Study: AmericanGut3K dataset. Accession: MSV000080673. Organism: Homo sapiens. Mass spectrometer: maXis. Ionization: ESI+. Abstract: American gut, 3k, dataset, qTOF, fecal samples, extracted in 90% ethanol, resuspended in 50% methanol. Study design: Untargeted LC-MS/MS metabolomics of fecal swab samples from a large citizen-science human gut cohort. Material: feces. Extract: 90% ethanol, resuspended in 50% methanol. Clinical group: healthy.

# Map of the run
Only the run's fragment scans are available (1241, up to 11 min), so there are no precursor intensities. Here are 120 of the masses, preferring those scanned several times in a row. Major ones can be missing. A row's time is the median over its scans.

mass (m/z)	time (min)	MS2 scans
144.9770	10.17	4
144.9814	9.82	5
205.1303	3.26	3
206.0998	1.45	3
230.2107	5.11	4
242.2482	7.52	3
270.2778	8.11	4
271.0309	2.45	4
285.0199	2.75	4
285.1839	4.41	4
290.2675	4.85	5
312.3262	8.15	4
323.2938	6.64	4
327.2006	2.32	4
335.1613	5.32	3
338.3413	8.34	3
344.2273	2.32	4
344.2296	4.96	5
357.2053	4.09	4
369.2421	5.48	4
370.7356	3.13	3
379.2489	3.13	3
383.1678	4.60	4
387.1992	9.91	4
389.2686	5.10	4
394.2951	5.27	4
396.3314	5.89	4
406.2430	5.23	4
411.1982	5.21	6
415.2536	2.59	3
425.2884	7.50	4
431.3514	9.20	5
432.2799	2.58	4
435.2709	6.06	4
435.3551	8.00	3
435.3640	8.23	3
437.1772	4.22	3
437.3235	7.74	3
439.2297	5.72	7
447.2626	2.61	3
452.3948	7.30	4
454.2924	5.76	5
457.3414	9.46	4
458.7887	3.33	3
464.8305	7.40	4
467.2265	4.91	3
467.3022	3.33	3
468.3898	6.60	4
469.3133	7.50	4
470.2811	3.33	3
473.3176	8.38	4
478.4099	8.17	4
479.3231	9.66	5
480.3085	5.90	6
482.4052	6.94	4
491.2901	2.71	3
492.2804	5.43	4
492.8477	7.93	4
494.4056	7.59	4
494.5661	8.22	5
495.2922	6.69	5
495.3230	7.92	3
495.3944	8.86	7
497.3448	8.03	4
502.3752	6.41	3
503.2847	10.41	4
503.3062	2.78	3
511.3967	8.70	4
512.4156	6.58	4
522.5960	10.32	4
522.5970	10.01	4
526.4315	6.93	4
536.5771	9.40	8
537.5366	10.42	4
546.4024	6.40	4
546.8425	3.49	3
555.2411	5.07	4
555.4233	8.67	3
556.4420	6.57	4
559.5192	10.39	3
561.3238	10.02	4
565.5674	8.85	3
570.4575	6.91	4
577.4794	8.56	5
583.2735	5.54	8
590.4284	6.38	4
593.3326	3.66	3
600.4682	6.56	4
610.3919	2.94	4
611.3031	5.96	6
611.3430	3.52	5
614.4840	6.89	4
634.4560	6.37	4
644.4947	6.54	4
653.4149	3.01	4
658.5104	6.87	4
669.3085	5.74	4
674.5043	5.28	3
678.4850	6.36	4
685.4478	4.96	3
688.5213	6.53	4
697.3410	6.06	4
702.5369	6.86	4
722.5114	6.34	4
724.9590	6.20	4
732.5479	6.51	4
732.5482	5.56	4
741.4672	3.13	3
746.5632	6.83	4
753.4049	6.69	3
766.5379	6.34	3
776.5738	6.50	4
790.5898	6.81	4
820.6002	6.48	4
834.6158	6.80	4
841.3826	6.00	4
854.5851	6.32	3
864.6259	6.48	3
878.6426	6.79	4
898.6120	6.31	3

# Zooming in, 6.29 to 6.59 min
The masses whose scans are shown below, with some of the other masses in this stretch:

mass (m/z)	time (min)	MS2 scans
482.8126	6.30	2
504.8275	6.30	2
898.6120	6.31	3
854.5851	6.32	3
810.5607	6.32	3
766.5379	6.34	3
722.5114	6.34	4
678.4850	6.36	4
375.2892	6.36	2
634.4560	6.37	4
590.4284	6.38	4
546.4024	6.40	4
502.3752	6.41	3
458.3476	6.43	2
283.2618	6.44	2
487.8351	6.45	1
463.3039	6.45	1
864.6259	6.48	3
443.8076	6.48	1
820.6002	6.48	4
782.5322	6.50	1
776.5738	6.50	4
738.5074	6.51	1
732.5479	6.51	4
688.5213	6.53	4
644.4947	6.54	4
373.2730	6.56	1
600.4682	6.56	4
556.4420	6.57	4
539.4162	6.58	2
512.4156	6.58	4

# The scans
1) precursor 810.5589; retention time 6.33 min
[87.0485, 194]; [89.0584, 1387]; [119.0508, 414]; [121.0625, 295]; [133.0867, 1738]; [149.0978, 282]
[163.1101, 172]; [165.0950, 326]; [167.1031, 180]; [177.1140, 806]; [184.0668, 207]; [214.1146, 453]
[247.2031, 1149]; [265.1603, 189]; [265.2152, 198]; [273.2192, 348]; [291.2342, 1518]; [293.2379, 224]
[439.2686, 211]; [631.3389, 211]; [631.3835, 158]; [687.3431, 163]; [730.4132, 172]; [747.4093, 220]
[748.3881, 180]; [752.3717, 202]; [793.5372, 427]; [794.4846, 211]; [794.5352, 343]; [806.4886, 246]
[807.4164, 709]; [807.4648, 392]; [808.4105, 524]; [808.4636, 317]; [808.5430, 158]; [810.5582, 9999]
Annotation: Tentative composition C41H80NO14+. This scan alone may not settle the call.

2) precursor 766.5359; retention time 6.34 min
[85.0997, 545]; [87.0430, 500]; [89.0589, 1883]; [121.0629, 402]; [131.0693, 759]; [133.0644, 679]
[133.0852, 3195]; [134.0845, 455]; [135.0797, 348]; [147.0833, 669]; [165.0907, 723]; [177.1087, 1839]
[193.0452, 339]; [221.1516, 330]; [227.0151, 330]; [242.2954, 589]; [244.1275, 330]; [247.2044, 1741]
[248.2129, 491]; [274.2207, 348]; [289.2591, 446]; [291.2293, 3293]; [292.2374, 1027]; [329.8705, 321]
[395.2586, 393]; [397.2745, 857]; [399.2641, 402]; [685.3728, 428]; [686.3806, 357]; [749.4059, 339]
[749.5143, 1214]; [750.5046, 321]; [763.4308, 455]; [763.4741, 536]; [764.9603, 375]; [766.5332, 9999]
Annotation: Tentative composition C39H76NO13+.

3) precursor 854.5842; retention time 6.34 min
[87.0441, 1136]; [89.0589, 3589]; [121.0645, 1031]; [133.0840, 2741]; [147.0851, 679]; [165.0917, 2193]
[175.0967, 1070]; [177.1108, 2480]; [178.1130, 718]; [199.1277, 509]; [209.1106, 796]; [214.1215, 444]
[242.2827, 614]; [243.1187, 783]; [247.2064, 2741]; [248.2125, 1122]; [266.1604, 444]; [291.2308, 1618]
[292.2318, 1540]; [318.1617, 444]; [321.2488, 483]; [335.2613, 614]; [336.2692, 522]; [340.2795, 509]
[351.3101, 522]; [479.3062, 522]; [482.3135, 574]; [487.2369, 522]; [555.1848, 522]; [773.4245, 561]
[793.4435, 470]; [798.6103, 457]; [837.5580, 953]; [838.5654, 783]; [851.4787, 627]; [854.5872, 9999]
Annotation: [M+NH4]+ of C43H80O15; best candidate, uncertain: CCCCCCCCCc1ccc(OCCOCCOCCOCCOCCOCCOCCOCCOCCOCCOCCOCCOCCOCCO)cc1.
Chance of each structure for C43H80O15 [M+NH4]+:
  CCCCCCCCCc1ccc(OCCOCCOCCOCCOCCOCCOCCOCCOCCOCCOCCOCCOCCOCCO)cc1 67%
  none of these 33%
Fragment ions:
  m/z 854.5872 precursor
  m/z 837.5580 C43H81O15+ loss of NH3
  m/z 487.2369 C20H39O13+
  m/z 336.2692 C24H34N+
  m/z 335.2613 C24H33N+•
  m/z 318.1617 C22H22O2+•
  m/z 291.2308 C19H31O2+
  m/z 266.1604 C11H24NO6+
  m/z 247.2064 C17H27O+
  m/z 242.2827 C16H36N+
  m/z 214.1215 C14H16NO+
  m/z 177.1108 C8H17O4+
  m/z 175.0967 C8H15O4+
  m/z 165.0917 C10H13O2+
  m/z 121.0645 C8H9O+
  m/z 89.0589 C4H9O2+
  m/z 87.0441 C4H7O2+

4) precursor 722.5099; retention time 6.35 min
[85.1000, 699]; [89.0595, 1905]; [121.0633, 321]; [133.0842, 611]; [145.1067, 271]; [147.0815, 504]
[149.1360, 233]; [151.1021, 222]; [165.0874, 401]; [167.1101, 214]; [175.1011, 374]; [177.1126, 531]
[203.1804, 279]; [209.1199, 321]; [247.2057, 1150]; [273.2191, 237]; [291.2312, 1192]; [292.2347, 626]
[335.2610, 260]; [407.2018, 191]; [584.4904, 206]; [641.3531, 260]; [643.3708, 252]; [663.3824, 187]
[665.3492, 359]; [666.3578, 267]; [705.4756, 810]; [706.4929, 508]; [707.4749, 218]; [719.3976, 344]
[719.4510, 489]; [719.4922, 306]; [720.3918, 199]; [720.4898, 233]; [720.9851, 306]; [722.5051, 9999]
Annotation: [M+NH4]+ of C37H68O12; best candidate, uncertain: CCCCCCCCCc1ccc(OCCOCCOCCOCCOCCOCCOCCOCCOCCOCCOCCO)cc1.

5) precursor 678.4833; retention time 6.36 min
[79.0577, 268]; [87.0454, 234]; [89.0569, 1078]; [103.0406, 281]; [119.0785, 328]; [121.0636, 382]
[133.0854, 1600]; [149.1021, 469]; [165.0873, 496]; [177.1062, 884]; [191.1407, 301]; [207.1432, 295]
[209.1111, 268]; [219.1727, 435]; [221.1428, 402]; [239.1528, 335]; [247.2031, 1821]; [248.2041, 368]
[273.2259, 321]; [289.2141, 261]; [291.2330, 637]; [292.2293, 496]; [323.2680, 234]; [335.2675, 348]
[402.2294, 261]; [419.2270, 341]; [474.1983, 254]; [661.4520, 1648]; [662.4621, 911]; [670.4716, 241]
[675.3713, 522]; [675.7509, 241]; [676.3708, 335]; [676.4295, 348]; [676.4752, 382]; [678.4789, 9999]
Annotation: Tentative composition C35H68NO11+. This scan alone may not settle the call.

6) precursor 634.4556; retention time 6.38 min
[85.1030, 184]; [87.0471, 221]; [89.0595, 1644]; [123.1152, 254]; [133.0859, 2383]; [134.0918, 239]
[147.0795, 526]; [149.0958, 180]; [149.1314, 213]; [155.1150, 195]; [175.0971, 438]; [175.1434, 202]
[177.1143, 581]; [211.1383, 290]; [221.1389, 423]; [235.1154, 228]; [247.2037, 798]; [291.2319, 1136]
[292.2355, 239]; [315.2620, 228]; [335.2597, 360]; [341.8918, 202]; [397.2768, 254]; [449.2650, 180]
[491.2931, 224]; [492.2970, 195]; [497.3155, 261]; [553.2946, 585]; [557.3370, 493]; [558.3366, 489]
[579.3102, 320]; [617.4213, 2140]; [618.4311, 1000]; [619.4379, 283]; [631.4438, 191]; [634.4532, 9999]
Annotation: Tentative composition C33H64NO10+.
Fragment ions:
  m/z 634.4532 precursor
  m/z 617.4213 C33H61O10+ loss of NH3
  m/z 397.2768 C19H41O8+
  m/z 335.2597 C24H33N+•
  m/z 291.2319 C19H31O2+
  m/z 247.2037 C17H27O+
  m/z 221.1389 C10H21O5+
  m/z 177.1143 C11H15NO+•
  m/z 175.0971 C8H15O4+
  m/z 149.1314 C11H17+
  m/z 149.0958 C10H13O+
  m/z 147.0795 C10H11O+
  m/z 133.0859 C6H13O3+
  m/z 89.0595 C4H9O2+

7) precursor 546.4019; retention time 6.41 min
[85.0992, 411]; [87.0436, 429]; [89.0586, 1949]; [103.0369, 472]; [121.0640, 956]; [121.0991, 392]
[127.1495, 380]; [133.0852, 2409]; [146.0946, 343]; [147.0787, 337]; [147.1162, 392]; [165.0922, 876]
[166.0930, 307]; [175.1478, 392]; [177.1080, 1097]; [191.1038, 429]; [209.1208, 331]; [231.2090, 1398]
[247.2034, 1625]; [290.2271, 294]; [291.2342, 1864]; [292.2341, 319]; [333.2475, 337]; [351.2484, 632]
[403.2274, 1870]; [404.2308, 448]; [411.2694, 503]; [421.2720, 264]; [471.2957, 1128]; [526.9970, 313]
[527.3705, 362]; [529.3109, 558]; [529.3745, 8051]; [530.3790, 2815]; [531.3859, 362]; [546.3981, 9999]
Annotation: C29H56NO8+; most likely C29H52O8 as [M+NH4]+. No structure assigned. This scan alone may not settle the call.
Chance of each structure for C29H52O8 [M+NH4]+:
  CCCCCCCCCc1ccc(OCCOCCOCCOCCOCCOCCOCCO)cc1 37%
  CC(C)CCCCCCc1ccc(OCCOCCOCCOCCOCCOCCOCCO)cc1 7%
  CCCCCCCCCc1ccccc1OCCOCCOCCOCCOCCOCCOCCO 4%
  none of these 52%
Fragment ions:
  m/z 546.3981 precursor
  m/z 529.3745 C29H53O8+ loss of NH3
  m/z 231.2090 C17H27+
  m/z 175.1478 C13H19+
  m/z 147.1162 C11H15+
  m/z 121.0640 C8H9O+
  m/z 87.0436 C4H7O2+

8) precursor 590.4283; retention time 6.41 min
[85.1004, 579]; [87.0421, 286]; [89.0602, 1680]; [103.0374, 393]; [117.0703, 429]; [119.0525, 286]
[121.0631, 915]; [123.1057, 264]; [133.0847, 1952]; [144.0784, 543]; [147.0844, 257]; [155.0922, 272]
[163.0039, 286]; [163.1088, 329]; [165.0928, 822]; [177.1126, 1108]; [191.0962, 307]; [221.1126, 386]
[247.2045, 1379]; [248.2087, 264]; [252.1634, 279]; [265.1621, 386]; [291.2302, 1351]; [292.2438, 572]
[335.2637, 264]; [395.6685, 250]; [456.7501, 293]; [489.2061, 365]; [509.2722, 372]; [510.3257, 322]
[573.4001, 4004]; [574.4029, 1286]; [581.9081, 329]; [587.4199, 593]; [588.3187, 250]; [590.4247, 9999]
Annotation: C31H60NO9+; most likely C31H56O9 as [M+NH4]+. No structure assigned.
Chance of each structure for C31H56O9 [M+NH4]+:
  CCCCCCC(C)(C)c1ccc(OCCOCCOCCOCCOCCOCCOCCOCCO)cc1 19%
  CCCCCCCCCc1ccc(OCCOCCOCCOCCOCCOCCOCCOCCO)cc1 18%
  none of these 63%
Fragment ions:
  m/z 590.4247 precursor
  m/z 573.4001 C31H57O9+ loss of NH3
  m/z 291.2302 C19H31O2+
  m/z 247.2045 C17H27O+
  m/z 117.0703 C9H9+
  m/z 85.1004 C6H13+

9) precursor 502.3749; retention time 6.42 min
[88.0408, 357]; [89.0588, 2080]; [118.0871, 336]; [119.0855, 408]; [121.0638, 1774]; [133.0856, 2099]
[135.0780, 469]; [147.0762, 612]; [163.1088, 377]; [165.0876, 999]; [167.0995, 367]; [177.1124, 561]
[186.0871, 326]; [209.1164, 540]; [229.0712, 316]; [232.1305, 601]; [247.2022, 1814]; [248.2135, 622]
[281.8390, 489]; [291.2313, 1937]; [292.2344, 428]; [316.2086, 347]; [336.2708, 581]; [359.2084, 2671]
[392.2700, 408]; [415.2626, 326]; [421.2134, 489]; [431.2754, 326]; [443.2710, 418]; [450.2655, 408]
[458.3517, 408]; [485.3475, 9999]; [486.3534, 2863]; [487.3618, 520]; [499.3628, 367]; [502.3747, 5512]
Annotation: C27H52NO7+; most likely C27H48O7 as [M+NH4]+. No structure assigned.
Chance of each structure for C27H48O7 [M+NH4]+:
  CCCCCCC(C)(C)c1ccc(OCCOCCOCCOCCOCCOCCO)cc1 13%
  CCCCCCCCCc1ccc(OCCOCCOCCOCCOCCOCCO)cc1 12%
  none of these 75%
Fragment ions:
  m/z 502.3747 precursor
  m/z 485.3475 C27H49O7+ loss of NH3
  m/z 209.1164 C12H17O3+
  m/z 121.0638 C8H9O+
  m/z 119.0855 C9H11+

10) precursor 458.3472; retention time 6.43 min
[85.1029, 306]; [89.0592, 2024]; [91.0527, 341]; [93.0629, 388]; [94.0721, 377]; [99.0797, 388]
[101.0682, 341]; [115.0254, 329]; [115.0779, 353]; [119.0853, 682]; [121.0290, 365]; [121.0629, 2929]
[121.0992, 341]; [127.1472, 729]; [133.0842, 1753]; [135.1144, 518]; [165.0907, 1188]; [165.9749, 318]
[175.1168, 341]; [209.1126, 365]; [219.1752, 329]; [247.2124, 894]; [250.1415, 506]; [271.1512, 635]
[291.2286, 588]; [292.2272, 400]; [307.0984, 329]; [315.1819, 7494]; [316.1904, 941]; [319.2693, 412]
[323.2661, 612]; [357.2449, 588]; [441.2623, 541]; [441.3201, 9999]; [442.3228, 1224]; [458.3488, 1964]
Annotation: Tentative composition C25H48NO6+. This scan alone may not settle the call.

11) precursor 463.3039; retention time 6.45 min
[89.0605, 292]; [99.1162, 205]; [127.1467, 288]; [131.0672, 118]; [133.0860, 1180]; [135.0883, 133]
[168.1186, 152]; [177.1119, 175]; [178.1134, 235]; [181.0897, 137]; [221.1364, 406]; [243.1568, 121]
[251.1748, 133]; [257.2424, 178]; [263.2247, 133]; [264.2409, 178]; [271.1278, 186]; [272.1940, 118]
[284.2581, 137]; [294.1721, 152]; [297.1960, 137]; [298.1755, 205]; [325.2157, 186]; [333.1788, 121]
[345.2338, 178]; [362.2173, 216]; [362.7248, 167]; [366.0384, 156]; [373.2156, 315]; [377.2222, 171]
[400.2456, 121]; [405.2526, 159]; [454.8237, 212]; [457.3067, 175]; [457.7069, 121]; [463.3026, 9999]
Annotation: Tentative composition C25H44NaO6+. This ion alone may not settle the call.

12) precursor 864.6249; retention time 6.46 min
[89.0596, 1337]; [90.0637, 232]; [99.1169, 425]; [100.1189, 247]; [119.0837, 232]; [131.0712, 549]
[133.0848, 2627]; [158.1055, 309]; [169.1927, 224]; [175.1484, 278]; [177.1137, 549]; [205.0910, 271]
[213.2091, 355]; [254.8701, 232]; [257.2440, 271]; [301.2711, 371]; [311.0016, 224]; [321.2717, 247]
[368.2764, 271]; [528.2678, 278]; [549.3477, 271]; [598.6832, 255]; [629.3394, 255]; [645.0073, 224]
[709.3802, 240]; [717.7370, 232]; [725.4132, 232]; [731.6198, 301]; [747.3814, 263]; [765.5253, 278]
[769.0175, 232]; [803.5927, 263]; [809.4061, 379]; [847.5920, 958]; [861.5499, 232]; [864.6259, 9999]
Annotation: Tentative composition C42H90NO16+.
Fragment ions:
  m/z 864.6259 precursor
  m/z 847.5920 C42H87O16+ loss of NH3
  m/z 368.2764 C21H38NO4+
  m/z 177.1137 C11H15NO+•
  m/z 175.1484 C13H19+
  m/z 133.0848 C6H13O3+
  m/z 99.1169 C7H15+
  m/z 89.0596 C4H9O2+

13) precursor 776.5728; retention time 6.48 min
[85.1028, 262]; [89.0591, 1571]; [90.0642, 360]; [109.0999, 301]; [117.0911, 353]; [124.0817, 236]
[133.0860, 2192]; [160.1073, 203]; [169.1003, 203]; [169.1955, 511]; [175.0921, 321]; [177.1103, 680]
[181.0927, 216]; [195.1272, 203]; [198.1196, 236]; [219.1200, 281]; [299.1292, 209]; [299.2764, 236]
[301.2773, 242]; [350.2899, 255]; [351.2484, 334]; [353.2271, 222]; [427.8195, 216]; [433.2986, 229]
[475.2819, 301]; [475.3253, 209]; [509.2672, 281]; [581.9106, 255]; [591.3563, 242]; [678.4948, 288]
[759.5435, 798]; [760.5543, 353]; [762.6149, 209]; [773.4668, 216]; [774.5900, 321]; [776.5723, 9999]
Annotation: C38H82NO14+; most likely C38H78O14 as [M+NH4]+. No structure assigned.
Chance of each structure for C38H78O14 [M+NH4]+:
  CCCCCCCCCCCCOCCOCCOCCOCCOCCOCCOCCOCCOCCOCCOCCOCCOCCO 34%
  none of these 66%
Fragment ions:
  m/z 776.5723 precursor
  m/z 759.5435 C38H79O14+ loss of NH3
  m/z 591.3563 C26H55O14+
  m/z 353.2271 C27H29+
  m/z 350.2899 C18H40NO5+
  m/z 301.2773 C21H35N+•
  m/z 169.1955 C12H25+
  m/z 169.1003 C13H13+
  m/z 133.0860 C6H13O3+
  m/z 117.0911 C6H13O2+
  m/z 109.0999 C8H13+
  m/z 89.0591 C4H9O2+

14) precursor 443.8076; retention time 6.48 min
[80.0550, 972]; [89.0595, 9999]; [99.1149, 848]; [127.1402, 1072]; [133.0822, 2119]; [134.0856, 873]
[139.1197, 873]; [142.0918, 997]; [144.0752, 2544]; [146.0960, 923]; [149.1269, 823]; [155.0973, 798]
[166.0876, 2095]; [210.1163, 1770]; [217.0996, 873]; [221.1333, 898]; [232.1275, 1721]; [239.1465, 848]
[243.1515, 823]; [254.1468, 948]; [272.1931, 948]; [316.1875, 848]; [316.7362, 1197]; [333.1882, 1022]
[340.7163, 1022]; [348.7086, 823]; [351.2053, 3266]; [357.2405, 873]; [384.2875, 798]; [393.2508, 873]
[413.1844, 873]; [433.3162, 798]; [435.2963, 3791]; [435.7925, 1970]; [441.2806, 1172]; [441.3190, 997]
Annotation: Fragments with one fitting formula: 146.0960 C10H12N+, 89.0595 C4H9O2+. Often a marker: 89.0595 (polyethylene glycol unit); isomers are possible.

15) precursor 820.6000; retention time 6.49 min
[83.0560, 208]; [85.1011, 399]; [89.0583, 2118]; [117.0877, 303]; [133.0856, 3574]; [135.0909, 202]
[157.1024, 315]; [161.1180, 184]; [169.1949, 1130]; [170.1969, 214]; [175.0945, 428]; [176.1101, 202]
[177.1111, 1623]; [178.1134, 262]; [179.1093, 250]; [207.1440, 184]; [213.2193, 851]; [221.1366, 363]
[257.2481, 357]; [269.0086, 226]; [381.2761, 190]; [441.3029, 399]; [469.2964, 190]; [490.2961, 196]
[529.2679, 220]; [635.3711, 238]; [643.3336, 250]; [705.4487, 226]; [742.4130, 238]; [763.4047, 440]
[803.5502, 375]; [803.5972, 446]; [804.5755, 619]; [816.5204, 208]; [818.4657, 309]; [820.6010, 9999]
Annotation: Tentative composition C40H86NO15+. This scan alone may not settle the call.
Chance of each structure for C40H82O15 [M+NH4]+:
  CCCCCCCCCCCCOCCOCCOCCOCCOCCOCCOCCOCCOCCOCCOCCOCCOCCOCCO 27%
  CCCCCCOCCOCCOCCOCCOCCOCCOCCOCCOCCOCCOCCOCCOCCOCCOCCCCCC 10%
  none of these 63%
Fragment ions:
  m/z 820.6010 precursor
  m/z 441.3029 C21H45O9+
  m/z 381.2761 C26H37O2+
  m/z 257.2481 C16H33O2+
  m/z 221.1366 C10H21O5+
  m/z 177.1111 C8H17O4+
  m/z 169.1949 C12H25+
  m/z 133.0856 C6H13O3+
  m/z 85.1011 C6H13+

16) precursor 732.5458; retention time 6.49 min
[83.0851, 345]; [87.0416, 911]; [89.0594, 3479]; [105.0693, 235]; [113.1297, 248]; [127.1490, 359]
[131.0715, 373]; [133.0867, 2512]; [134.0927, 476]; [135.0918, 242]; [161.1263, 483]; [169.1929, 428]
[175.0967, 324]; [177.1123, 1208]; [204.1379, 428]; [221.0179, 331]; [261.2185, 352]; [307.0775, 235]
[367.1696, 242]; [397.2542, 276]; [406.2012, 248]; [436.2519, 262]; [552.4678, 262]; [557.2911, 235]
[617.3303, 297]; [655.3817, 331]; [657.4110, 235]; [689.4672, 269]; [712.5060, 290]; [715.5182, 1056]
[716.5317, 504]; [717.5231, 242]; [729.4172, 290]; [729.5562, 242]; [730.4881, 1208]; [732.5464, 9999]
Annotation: Tentatively CCCCCCCCCCCCOCCOCCOCCOCCOCCOCCOCCOCCOCCOCCOCCOCCO or a related isomer (C36H74O13, [M+NH4]+). This scan alone may not settle the call.
Chance of each structure for C36H74O13 [M+NH4]+:
  CCCCCCCCCCCCOCCOCCOCCOCCOCCOCCOCCOCCOCCOCCOCCOCCO 38%
  none of these 62%
Fragment ions:
  m/z 732.5464 precursor
  m/z 715.5182 C36H75O13+ loss of NH3
  m/z 204.1379 C13H18NO+
  m/z 177.1123 C8H17O4+
  m/z 175.0967 C8H15O4+
  m/z 133.0867 C6H13O3+
  m/z 105.0693 C8H9+
  m/z 89.0594 C4H9O2+
  m/z 83.0851 C6H11+

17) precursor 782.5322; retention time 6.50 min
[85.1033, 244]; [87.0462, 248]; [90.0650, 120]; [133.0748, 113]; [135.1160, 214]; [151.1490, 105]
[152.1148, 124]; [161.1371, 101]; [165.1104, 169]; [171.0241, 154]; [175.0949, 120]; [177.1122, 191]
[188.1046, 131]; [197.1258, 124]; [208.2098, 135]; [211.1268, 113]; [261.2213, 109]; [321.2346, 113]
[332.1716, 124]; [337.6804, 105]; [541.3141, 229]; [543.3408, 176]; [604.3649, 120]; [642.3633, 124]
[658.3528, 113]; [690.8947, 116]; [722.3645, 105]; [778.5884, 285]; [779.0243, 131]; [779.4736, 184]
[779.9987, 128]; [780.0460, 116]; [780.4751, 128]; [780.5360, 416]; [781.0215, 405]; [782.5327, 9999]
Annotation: Tentative composition C43H77NO9P+.

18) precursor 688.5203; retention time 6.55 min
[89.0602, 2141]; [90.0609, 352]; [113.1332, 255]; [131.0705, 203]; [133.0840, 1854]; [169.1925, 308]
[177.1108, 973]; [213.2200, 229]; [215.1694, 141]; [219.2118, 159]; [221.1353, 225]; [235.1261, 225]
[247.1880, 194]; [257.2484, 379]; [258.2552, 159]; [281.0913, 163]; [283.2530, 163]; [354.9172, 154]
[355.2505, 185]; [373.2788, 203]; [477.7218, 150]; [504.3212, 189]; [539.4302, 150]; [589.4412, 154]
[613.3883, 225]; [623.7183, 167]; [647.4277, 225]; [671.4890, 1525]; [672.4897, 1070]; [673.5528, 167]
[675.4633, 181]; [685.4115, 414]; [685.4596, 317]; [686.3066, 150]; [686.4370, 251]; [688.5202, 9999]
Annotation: Composition C34H74NO12+; not identified further. Likely class: Organooxygen compounds. This scan alone may not settle the call.
Fragment ions:
  m/z 688.5202 precursor
  m/z 672.4897 C33H70NO12+ loss of CH4
  m/z 671.4890 C34H71O12+ loss of NH3
  m/z 539.4302 C32H59O6+
  m/z 257.2484 C16H33O2+
  m/z 213.2200 C14H29O+
  m/z 177.1108 C8H17O4+
  m/z 131.0705 C6H11O3+
  m/z 113.1332 C8H17+
  m/z 89.0602 C4H9O2+

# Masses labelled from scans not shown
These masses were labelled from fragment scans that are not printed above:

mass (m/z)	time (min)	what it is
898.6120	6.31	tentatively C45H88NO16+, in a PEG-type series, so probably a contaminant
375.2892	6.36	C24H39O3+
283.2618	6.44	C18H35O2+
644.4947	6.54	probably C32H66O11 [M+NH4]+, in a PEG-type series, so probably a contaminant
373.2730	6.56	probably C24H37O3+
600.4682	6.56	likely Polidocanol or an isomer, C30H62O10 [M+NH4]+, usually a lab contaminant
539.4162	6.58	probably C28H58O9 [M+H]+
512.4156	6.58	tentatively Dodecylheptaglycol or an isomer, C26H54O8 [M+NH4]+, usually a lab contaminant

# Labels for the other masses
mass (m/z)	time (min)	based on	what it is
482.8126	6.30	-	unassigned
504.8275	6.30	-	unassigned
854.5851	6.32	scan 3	tentatively CCCCCCCCCc1ccc(OCCOCCOCCOCCOCCOCCOCCOCCOCCOCCOCCOCCOCCOCCO)cc1, C43H80O15 [M+NH4]+, usually a lab contaminant
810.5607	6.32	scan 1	tentatively C41H80NO14+, in a PEG-type series, so probably a contaminant
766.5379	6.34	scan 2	tentatively C39H76NO13+, in a PEG-type series, so probably a contaminant
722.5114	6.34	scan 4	tentatively CCCCCCCCCc1ccc(OCCOCCOCCOCCOCCOCCOCCOCCOCCOCCOCCO)cc1, C37H68O12 [M+NH4]+, usually a lab contaminant
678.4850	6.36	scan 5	tentatively C35H68NO11+, in a PEG-type series, so probably a contaminant
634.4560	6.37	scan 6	tentatively C33H64NO10+, in a PEG-type series, so probably a contaminant
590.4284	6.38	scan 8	probably C31H56O9 [M+NH4]+, in a PEG-type series, so probably a contaminant
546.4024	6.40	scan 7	probably C29H52O8 [M+NH4]+, in a PEG-type series, so probably a contaminant
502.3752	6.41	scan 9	probably C27H48O7 [M+NH4]+, in a PEG-type series, so probably a contaminant
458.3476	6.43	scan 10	tentatively C25H48NO6+, in a PEG-type series, so probably a contaminant
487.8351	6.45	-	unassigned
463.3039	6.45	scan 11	tentatively C25H44NaO6+
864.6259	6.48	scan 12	tentatively C42H90NO16+, in a PEG-type series, so probably a contaminant
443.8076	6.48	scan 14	unassigned
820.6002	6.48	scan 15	tentatively C40H86NO15+, in a PEG-type series, so probably a contaminant
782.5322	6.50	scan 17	tentatively C43H77NO9P+
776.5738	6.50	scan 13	probably C38H78O14 [M+NH4]+, in a PEG-type series, so probably a contaminant
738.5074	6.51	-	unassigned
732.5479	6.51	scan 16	tentatively CCCCCCCCCCCCOCCOCCOCCOCCOCCOCCOCCOCCOCCOCCOCCOCCO or an isomer, C36H74O13 [M+NH4]+, usually a lab contaminant
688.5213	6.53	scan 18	probably C34H74NO12+, in a PEG-type series, so probably a contaminant
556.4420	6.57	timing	probably [M+NH4]+ of the molecule that gives 539.4162 (C28H58O9)

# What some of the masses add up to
- At 6.58 min, 2 masses probably come from one molecule, C28H58O9: 539.4162 [M+H]+ and 556.4420 [M+NH4]+.